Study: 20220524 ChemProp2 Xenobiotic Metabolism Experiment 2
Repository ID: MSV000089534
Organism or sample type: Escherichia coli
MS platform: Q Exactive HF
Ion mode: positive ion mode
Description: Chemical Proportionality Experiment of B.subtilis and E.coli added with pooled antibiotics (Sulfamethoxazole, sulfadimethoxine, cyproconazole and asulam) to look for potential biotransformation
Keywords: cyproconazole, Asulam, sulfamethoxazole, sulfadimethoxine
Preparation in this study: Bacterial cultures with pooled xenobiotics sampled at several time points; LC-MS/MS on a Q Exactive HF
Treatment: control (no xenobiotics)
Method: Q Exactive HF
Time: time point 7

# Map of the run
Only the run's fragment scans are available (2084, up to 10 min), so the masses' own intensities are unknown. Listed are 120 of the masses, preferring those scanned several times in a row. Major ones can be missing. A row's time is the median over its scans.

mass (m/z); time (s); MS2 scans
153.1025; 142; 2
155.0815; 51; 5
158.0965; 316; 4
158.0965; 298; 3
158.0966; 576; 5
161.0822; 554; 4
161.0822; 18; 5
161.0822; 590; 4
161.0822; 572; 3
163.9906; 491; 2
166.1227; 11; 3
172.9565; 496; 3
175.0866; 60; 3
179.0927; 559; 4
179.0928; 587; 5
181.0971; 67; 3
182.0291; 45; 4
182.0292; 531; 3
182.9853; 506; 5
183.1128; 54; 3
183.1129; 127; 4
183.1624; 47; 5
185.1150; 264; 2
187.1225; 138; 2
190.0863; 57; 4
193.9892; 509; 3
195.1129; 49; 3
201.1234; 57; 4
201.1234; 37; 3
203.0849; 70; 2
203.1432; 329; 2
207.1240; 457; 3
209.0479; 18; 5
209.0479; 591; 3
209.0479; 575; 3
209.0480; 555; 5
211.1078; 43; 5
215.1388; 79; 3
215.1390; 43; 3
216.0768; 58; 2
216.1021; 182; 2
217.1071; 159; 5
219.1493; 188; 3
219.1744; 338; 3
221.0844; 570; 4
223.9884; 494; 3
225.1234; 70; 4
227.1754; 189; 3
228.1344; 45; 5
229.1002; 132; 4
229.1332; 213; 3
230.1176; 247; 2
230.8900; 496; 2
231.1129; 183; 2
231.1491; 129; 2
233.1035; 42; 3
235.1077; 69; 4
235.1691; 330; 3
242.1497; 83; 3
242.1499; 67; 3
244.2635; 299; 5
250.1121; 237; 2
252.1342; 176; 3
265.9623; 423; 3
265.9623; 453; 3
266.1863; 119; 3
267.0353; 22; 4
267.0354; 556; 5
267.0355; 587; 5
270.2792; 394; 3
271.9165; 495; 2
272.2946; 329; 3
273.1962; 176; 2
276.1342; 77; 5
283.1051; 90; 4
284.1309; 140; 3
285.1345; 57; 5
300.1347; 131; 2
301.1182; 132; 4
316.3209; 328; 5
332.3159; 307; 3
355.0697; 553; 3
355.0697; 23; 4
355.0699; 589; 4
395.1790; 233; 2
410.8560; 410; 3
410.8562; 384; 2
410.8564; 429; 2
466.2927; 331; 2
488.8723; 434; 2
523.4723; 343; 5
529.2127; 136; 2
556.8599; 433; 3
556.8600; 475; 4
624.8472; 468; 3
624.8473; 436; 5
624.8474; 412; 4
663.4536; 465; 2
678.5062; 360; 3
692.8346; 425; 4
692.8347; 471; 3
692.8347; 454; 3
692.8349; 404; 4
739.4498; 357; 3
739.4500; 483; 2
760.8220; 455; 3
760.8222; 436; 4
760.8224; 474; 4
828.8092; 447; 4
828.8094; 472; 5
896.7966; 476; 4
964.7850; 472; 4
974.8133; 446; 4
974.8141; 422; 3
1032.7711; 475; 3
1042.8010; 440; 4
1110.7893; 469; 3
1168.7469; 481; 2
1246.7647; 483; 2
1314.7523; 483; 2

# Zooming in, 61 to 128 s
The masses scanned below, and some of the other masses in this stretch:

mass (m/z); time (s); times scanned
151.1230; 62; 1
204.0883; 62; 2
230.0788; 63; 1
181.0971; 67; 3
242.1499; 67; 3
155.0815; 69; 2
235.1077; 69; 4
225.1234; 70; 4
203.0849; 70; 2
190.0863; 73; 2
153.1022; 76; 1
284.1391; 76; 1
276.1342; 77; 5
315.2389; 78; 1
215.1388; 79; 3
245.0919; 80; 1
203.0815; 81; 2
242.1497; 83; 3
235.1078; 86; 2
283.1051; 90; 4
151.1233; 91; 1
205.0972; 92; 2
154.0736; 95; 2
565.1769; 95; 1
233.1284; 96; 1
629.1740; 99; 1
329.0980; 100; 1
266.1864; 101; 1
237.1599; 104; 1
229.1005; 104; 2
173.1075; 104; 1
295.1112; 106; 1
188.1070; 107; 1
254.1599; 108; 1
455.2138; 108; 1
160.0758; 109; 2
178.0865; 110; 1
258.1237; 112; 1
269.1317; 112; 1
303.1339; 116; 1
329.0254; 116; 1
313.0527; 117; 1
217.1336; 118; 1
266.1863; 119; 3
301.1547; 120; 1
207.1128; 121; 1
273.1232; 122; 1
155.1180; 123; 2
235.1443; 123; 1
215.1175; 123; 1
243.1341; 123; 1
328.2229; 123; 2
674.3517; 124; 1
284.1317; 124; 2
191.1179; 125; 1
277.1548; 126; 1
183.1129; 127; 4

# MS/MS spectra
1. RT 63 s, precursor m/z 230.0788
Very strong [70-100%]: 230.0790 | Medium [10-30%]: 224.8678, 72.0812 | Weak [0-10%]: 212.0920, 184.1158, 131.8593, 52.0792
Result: Composition C11H13NNaO3+; not identified further. This ion alone may not settle the call.

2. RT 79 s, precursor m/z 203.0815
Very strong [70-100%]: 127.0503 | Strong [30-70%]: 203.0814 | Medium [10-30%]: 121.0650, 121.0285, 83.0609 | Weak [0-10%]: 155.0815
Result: Composition C11H11N2O2+; not identified further. Possibly formed in the source. (p = 0.99).
Fragment ions:
- 83.0609 C4H7N2+
- 121.0285 C7H5O2+
- 121.0650 C8H9O+
- 127.0503 C5H7N2O2+
- 203.0814 C11H11N2O2+ precursor

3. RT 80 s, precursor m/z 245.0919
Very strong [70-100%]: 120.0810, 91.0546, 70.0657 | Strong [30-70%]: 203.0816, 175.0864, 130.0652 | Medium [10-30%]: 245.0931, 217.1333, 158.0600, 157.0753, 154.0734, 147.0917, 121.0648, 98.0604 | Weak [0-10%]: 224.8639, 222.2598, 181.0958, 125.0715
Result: Composition C13H13N2O3+; not identified further. Possibly formed in the source. (p = 0.99).
Fragment ions:
- 70.0657 C4H8N+
- 91.0546 C7H7+
- 98.0604 C5H8NO+
- 120.0810 C8H10N+
- 121.0648 C8H9O+
- 125.0715 C6H9N2O+
- 130.0652 C9H8N+
- 147.0917 C9H11N2+
- 154.0734 C7H10N2O2+•
- 157.0753 C10H9N2+
- 158.0600 C10H8NO+
- 175.0864 C10H11N2O+
- 203.0816 C11H11N2O2+
- 245.0931 C13H13N2O3+ precursor

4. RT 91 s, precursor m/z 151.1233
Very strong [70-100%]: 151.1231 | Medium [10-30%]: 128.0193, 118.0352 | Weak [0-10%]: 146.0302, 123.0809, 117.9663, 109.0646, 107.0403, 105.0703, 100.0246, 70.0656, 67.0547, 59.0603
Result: Ion formula probably C9H15N2+. This ion alone may not settle the call.

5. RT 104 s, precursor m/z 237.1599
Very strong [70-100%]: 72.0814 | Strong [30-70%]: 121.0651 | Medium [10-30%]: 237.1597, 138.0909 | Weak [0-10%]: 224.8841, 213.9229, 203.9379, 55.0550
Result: C13H21N2O2+; most likely C13H20N2O2 as [M+H]+. No structure assigned. (p = 1.00).
Candidates for C13H20N2O2 [M+H]+, with the chance of each:
- 2-amino-N-[2-(4-hydroxyphenyl)ethyl]-3-methylbutanamide, CC(C)C(N)C(=O)NCCc1ccc(O)cc1 (in silico), p=0.20
- something else, p=0.80
Fragment ions:
- 55.0550 C4H7+
- 72.0814 C4H10N+
- 121.0651 C8H9O+
- 138.0909 C8H12NO+
- 237.1597 C13H21N2O2+ precursor

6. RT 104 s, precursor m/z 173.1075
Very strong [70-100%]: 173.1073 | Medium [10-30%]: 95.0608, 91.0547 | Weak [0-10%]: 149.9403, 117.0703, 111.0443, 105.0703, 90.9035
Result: Composition C11H13N2+; not identified further. (p = 1.00).
Fragment ions:
- 91.0547 C7H7+
- 95.0608 C5H7N2+
- 105.0703 C8H9+
- 117.0703 C9H9+
- 173.1073 C11H13N2+ precursor

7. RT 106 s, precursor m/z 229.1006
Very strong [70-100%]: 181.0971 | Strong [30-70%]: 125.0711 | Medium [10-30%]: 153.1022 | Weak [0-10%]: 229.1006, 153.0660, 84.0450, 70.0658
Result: Composition C10H17N2O2S+; not identified further. (p = 1.00).
Fragment ions:
- 70.0658 C4H8N+
- 125.0711 C6H9N2O+
- 153.1022 C8H13N2O+
- 181.0971 C9H13N2O2+
- 229.1006 C10H17N2O2S+ precursor

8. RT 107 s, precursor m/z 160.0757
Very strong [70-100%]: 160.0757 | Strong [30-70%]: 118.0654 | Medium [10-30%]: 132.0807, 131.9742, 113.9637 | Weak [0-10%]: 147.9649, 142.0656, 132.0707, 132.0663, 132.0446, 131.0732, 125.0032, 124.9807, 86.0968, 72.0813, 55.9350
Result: Composition C10H10NO+; not identified further. (p = 1.00).
Candidates for C10H9NO [M+H]+, with the chance of each:
- Indole-3-acetaldehyde, O=CCc1c[nH]c2ccccc12, p=0.38
- something else, p=0.62
Fragment ions:
- 118.0654 C8H8N+
- 131.0732 C9H9N+•
- 132.0446 C8H6NO+
- 132.0807 C9H10N+
- 142.0656 C10H8N+
- 160.0757 C10H10NO+ precursor

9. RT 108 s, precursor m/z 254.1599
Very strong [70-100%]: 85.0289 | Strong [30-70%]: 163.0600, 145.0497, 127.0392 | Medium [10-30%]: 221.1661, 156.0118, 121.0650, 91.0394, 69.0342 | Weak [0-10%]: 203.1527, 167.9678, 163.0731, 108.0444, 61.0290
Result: C10H24NO6+; most likely C10H20O6 as [M+NH4]+. No structure assigned. (p = 0.95).
Candidates for C10H20O6 [M+NH4]+, with the chance of each:
- Butyl-a-glucopyranoside, CCCCOC1OC(CO)C(O)C(O)C1O, p=0.29
- 2-butan-2-yloxy-6-(hydroxymethyl)oxane-3,4,5-triol, CCC(C)OC1OC(CO)C(O)C(O)C1O, p=0.09
- 2-(hydroxymethyl)-6-(2-methylpropoxy)oxane-3,4,5-triol, CC(C)COC1OC(CO)C(O)C(O)C1O, p=0.07
- n-butyl-beta-d-fructopyranoside, CCCCOC1(CO)OCC(O)C(O)C1O, p=0.03
- something else, p=0.52
Fragment ions:
- 61.0290 C2H5O2+
- 69.0342 C4H5O+
- 85.0289 C4H5O2+
- 91.0394 C3H7O3+
- 121.0650 C8H9O+
- 127.0392 C6H7O3+

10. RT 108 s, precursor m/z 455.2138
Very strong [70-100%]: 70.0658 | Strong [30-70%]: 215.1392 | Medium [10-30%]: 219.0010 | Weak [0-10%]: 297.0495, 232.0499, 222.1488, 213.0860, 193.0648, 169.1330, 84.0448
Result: C20H31N4O8+; most likely C20H30N4O8 as [M+H]+. No structure assigned. (p = 0.93).
Candidates for C20H30N4O8 [M+H]+, with the chance of each:
- CC(C)C(NC(=O)C1CCCN1C(=O)C(CCC(=O)O)NC(=O)C1CCC(=O)N1)C(=O)O (in silico), p=0.20
- something else, p=0.80
Fragment ions:
- 70.0658 C4H8N+
- 84.0448 C4H6NO+
- 169.1330 C9H17N2O+
- 215.1392 C10H19N2O3+
- 219.0010 C6H5NO8+•

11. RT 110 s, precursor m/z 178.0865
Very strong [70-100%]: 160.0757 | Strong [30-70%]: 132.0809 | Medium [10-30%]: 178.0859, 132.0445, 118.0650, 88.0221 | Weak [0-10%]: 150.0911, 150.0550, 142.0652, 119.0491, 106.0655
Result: C10H12NO2+; most likely C10H11NO2 as [M+H]+. No structure assigned. (p = 0.89).
Candidates for C10H11NO2 [M+H]+, with the chance of each:
- 3-(2-hydroxyethyl)-1,3-dihydroindol-2-one, O=C1Nc2ccccc2C1CCO, p=0.09
- 3-hydroxy-1,3,4,5-tetrahydro-1-benzazepin-2-one, O=C1Nc2ccccc2CCC1O, p=0.08
- 3a-Hydroxyfuroindoline, OC12CCOC1Nc1ccccc12, p=0.04
- CC1c2ccccc2NC(=O)C1O (in silico), p=0.03
- something else, p=0.76
Fragment ions:
- 118.0650 C8H8N+
- 119.0491 C8H7O+
- 132.0445 C8H6NO+
- 132.0809 C9H10N+
- 142.0652 C10H8N+
- 160.0757 C10H10NO+
- 178.0859 C10H12NO2+ precursor

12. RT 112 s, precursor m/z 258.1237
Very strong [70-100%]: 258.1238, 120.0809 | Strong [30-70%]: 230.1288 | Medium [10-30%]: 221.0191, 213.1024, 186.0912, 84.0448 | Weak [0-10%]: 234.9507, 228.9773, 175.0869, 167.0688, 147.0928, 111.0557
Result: Composition C14H16N3O2+; not identified further. (p = 1.00). Likely class: Carboxylic acids and derivatives.
Fragment ions:
- 84.0448 C4H6NO+
- 111.0557 C5H7N2O+
- 120.0809 C8H10N+
- 147.0928 C9H11N2+
- 175.0869 C10H11N2O+
- 186.0912 C12H12NO+
- 213.1024 C13H13N2O+
- 230.1288 C13H16N3O+
- 258.1238 C14H16N3O2+ precursor

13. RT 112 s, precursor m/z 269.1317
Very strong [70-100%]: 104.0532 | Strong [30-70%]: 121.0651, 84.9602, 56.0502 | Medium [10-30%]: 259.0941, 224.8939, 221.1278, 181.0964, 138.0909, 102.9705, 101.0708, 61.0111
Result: C13H21N2O2S+; most likely C13H20N2O2S as [M+H]+. No structure assigned. (p = 1.00).
Candidates for C13H20N2O2S [M+H]+, with the chance of each:
- CSCCC(N)C(=O)NCCc1ccc(O)cc1 (in silico), p=0.22
- something else, p=0.78
Fragment ions:
- 56.0502 C3H6N+
- 61.0111 C2H5S+
- 101.0708 C4H9N2O+
- 104.0532 C4H10NS+
- 121.0651 C8H9O+
- 138.0909 C8H12NO+
- 181.0964 C9H13N2O2+
- 221.1278 C12H17N2O2+

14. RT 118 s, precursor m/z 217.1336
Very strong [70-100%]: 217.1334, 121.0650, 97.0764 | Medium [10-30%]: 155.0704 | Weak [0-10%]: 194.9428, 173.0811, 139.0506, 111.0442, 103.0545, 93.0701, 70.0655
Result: Composition C13H17N2O+; not identified further. (p = 0.98).
Fragment ions:
- 70.0655 C4H8N+
- 93.0701 C7H9+
- 97.0764 C5H9N2+
- 121.0650 C8H9O+
- 217.1334 C13H17N2O+ precursor

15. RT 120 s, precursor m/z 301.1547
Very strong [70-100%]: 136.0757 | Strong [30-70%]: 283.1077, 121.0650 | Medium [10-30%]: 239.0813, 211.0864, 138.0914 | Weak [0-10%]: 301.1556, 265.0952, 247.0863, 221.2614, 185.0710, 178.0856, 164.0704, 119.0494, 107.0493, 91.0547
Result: C17H21N2O3+; most likely C17H20N2O3 as [M+H]+. No structure assigned. (p = 1.00). Likely class: Carboxylic acids and derivatives.
Candidates for C17H20N2O3 [M+H]+, with the chance of each:
- NC(Cc1ccc(O)cc1)C(=O)NCCc1ccc(O)cc1 (in silico), p=0.22
- something else, p=0.78
Fragment ions:
- 91.0547 C7H7+
- 107.0493 C7H7O+
- 119.0494 C8H7O+
- 121.0650 C8H9O+
- 136.0757 C8H10NO+
- 138.0914 C8H12NO+
- 178.0856 C10H12NO2+
- 185.0710 C11H9N2O+
- 211.0864 C13H11N2O+
- 239.0813 C14H11N2O2+
- 301.1556 C17H21N2O3+ precursor

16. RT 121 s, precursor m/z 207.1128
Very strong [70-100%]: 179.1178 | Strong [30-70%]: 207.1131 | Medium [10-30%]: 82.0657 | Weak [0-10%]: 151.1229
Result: Composition C11H15N2O2+; not identified further. (p = 0.99).
Candidates for C11H16N2O3 [M+H-H2O]+, with the chance of each:
- O=C(O)C1CCCN1C(=O)C1=NCCCC1 (in silico), p=0.13
- something else, p=0.87
Fragment ions:
- 82.0657 C5H8N+
- 151.1229 C9H15N2+
- 179.1178 C10H15N2O+
- 207.1131 C11H15N2O2+ precursor

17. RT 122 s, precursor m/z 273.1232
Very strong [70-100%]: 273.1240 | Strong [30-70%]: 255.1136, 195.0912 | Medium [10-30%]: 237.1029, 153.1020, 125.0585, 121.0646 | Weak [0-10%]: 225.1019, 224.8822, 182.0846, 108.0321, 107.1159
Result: C15H17N2O3+; most likely C15H16N2O3 as [M+H]+. No structure assigned. (p = 0.95). Likely class: Harmala alkaloids.
Candidates for C15H16N2O3 [M+H]+, with the chance of each:
- 4-(9H-Pyrido[3,4-b]indol-1-yl)-1,2,4-butanetriol, OCC(O)CC(O)c1nccc2c1[nH]c1ccccc12, p=0.37
- something else, p=0.63
Fragment ions:
- 108.0321 C5H4N2O+•
- 121.0646 C8H9O+
- 153.1020 C8H13N2O+
- 182.0846 C12H10N2+•
- 195.0912 C13H11N2+
- 225.1019 C14H13N2O+
- 237.1029 C15H13N2O+
- 255.1136 C15H15N2O2+
- 273.1240 C15H17N2O3+ precursor

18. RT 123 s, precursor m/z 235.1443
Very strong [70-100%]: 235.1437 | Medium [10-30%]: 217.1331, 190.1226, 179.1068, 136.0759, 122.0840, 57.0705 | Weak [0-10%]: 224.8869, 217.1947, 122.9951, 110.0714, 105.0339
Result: Composition C13H19N2O2+; not identified further. (p = 0.97).
Fragment ions:
- 57.0705 C4H9+
- 105.0339 C7H5O+
- 122.0840 C7H10N2+•
- 136.0759 C8H10NO+
- 179.1068 C11H15O2+
- 190.1226 C12H16NO+
- 217.1331 C13H17N2O+
- 235.1437 C13H19N2O2+ precursor

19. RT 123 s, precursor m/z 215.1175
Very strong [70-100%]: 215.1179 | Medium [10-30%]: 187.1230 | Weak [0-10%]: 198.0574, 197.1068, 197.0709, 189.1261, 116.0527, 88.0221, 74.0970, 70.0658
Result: Composition C13H15N2O+; not identified further. (p = 0.94).
Fragment ions:
- 70.0658 C4H8N+
- 187.1230 C12H15N2+
- 197.1068 C13H13N2+
- 215.1179 C13H15N2O+ precursor

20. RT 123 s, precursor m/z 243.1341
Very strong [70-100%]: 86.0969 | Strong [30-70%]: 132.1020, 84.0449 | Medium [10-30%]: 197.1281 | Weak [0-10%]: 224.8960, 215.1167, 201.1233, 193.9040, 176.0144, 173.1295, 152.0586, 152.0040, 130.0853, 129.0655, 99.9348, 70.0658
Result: Composition C11H19N2O4+; not identified further. (p = 1.00). Likely class: Carboxylic acids and derivatives.
Fragment ions:
- 70.0658 C4H8N+
- 84.0449 C4H6NO+
- 86.0969 C5H12N+
- 132.1020 C6H14NO2+
- 173.1295 C8H17N2O2+
- 197.1281 C10H17N2O2+
- 201.1233 C9H17N2O3+

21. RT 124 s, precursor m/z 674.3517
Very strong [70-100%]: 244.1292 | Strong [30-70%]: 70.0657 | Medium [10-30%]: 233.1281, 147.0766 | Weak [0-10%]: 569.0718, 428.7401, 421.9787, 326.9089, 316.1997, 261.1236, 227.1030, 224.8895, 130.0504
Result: [M+H]+ of C32H47N7O9; a weak lead is CC(N)C(=O)NC(C(=O)N1CCCC1C(=O)NC(Cc1ccc(O)cc1)C(=O)N1CCCC1C(=O)NC(CCC(N)=O)C(=O)O)C(C)C or something close to it. (p = 0.55). Likely class: Carboxylic acids and derivatives.
Fragment ions:
- 70.0657 C4H8N+
- 130.0504 C5H8NO3+
- 147.0766 C5H11N2O3+
- 227.1030 C10H15N2O4+
- 233.1281 C13H17N2O2+
- 244.1292 C10H18N3O4+
- 261.1236 C14H17N2O3+

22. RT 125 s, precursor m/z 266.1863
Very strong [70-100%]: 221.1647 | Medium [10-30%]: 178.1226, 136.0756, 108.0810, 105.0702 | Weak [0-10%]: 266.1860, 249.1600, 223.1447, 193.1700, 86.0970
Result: Ion formula probably C14H24N3O2+. (p = 0.82).
Fragment ions:
- 86.0970 C5H12N+
- 105.0702 C8H9+
- 108.0810 C7H10N+
- 136.0756 C8H10NO+
- 178.1226 C11H16NO+
- 193.1700 C12H21N2+
- 221.1647 C13H21N2O+
- 223.1447 C12H19N2O2+
- 249.1600 C14H21N2O2+
- 266.1860 C14H24N3O2+ precursor

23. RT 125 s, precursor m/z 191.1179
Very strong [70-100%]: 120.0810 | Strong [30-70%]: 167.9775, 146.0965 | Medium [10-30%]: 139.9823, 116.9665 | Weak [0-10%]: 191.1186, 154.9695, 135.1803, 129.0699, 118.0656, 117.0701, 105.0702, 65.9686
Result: Composition C11H15N2O+; not identified further. (p = 1.00).
Fragment ions:
- 105.0702 C8H9+
- 117.0701 C9H9+
- 120.0810 C8H10N+
- 129.0699 C10H9+
- 146.0965 C10H12N+
- 191.1186 C11H15N2O+ precursor

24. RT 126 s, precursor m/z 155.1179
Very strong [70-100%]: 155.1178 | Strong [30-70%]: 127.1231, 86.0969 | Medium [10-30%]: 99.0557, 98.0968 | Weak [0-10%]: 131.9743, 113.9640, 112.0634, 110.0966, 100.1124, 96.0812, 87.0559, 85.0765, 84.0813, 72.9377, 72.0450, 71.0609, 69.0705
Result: Composition C8H15N2O+; not identified further. (p = 1.00).
Fragment ions:
- 69.0705 C5H9+
- 71.0609 C3H7N2+
- 72.0450 C3H6NO+
- 84.0813 C5H10N+
- 85.0765 C4H9N2+
- 86.0969 C5H12N+
- 87.0559 C3H7N2O+
- 96.0812 C6H10N+
- 98.0968 C6H12N+
- 99.0557 C4H7N2O+
- 100.1124 C6H14N+
- 110.0966 C7H12N+
- 127.1231 C7H15N2+
- 155.1178 C8H15N2O+ precursor

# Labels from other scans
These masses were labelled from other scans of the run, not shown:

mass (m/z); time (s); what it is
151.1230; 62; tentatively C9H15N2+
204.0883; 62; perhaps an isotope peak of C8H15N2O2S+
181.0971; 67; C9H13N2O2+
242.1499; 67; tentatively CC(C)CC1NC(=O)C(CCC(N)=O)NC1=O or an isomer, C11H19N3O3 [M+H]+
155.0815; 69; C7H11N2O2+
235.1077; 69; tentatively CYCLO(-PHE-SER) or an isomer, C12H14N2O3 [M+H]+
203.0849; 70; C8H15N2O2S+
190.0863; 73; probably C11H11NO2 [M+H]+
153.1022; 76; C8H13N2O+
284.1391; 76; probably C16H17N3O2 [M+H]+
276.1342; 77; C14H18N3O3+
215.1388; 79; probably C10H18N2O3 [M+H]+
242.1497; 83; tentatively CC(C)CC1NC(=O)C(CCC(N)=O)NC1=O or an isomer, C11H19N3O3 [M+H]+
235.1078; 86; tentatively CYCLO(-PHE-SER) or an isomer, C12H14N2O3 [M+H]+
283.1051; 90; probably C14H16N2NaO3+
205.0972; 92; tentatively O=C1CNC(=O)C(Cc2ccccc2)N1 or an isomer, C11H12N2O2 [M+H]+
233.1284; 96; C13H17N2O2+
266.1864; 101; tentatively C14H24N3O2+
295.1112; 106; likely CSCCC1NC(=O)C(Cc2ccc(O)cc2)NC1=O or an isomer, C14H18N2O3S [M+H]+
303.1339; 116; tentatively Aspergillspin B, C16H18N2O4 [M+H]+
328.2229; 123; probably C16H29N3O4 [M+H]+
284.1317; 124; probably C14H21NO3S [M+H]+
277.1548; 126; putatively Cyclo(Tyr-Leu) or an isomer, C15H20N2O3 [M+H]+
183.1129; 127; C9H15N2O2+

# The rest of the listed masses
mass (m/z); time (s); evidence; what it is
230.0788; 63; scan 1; probably C11H13NNaO3+
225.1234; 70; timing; probably [M+H-NH3]+ of the molecule that gives 242.1499 (tentatively CC(C)CC1NC(=O)C(CCC(N)=O)NC1=O or an isomer)
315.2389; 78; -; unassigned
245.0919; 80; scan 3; C13H13N2O3+
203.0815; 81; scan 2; C11H11N2O2+
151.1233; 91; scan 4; tentatively C9H15N2+
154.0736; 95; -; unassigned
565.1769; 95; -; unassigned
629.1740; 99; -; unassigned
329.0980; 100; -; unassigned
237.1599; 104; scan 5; probably C13H20N2O2 [M+H]+
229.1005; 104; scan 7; C10H17N2O2S+
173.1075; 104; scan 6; C11H13N2+
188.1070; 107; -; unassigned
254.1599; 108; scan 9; probably C10H20O6 [M+NH4]+
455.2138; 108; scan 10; probably C20H30N4O8 [M+H]+
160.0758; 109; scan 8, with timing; probably [M+H-H2O]+ of the molecule that gives 178.0865 (C10H11NO2)
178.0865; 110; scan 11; probably C10H11NO2 [M+H]+
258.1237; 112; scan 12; C14H16N3O2+
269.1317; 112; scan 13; probably C13H20N2O2S [M+H]+
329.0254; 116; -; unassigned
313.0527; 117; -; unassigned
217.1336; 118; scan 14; C13H17N2O+
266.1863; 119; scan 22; tentatively C14H24N3O2+
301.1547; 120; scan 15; probably C17H20N2O3 [M+H]+
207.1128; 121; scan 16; C11H15N2O2+
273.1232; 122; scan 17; probably C15H16N2O3 [M+H]+
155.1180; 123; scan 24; C8H15N2O+
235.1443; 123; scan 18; C13H19N2O2+
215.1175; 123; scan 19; C13H15N2O+
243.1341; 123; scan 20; C11H19N2O4+
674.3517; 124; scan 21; tentatively CC(N)C(=O)NC(C(=O)N1CCCC1C(=O)NC(Cc1ccc(O)cc1)C(=O)N1CCCC1C(=O)NC(CCC(N)=O)C(=O)O)C(C)C or an isomer, C32H47N7O9 [M+H]+
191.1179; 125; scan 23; C11H15N2O+

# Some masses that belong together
- At 67 s, 2 masses probably come from one molecule, tentatively CC(C)CC1NC(=O)C(CCC(N)=O)NC1=O or an isomer (C11H19N3O3): 242.1499 [M+H]+ and 225.1234 [M+H-NH3]+.
- At 110 s, 2 masses probably come from one molecule, C10H11NO2: 178.0865 [M+H]+ and 160.0758 [M+H-H2O]+.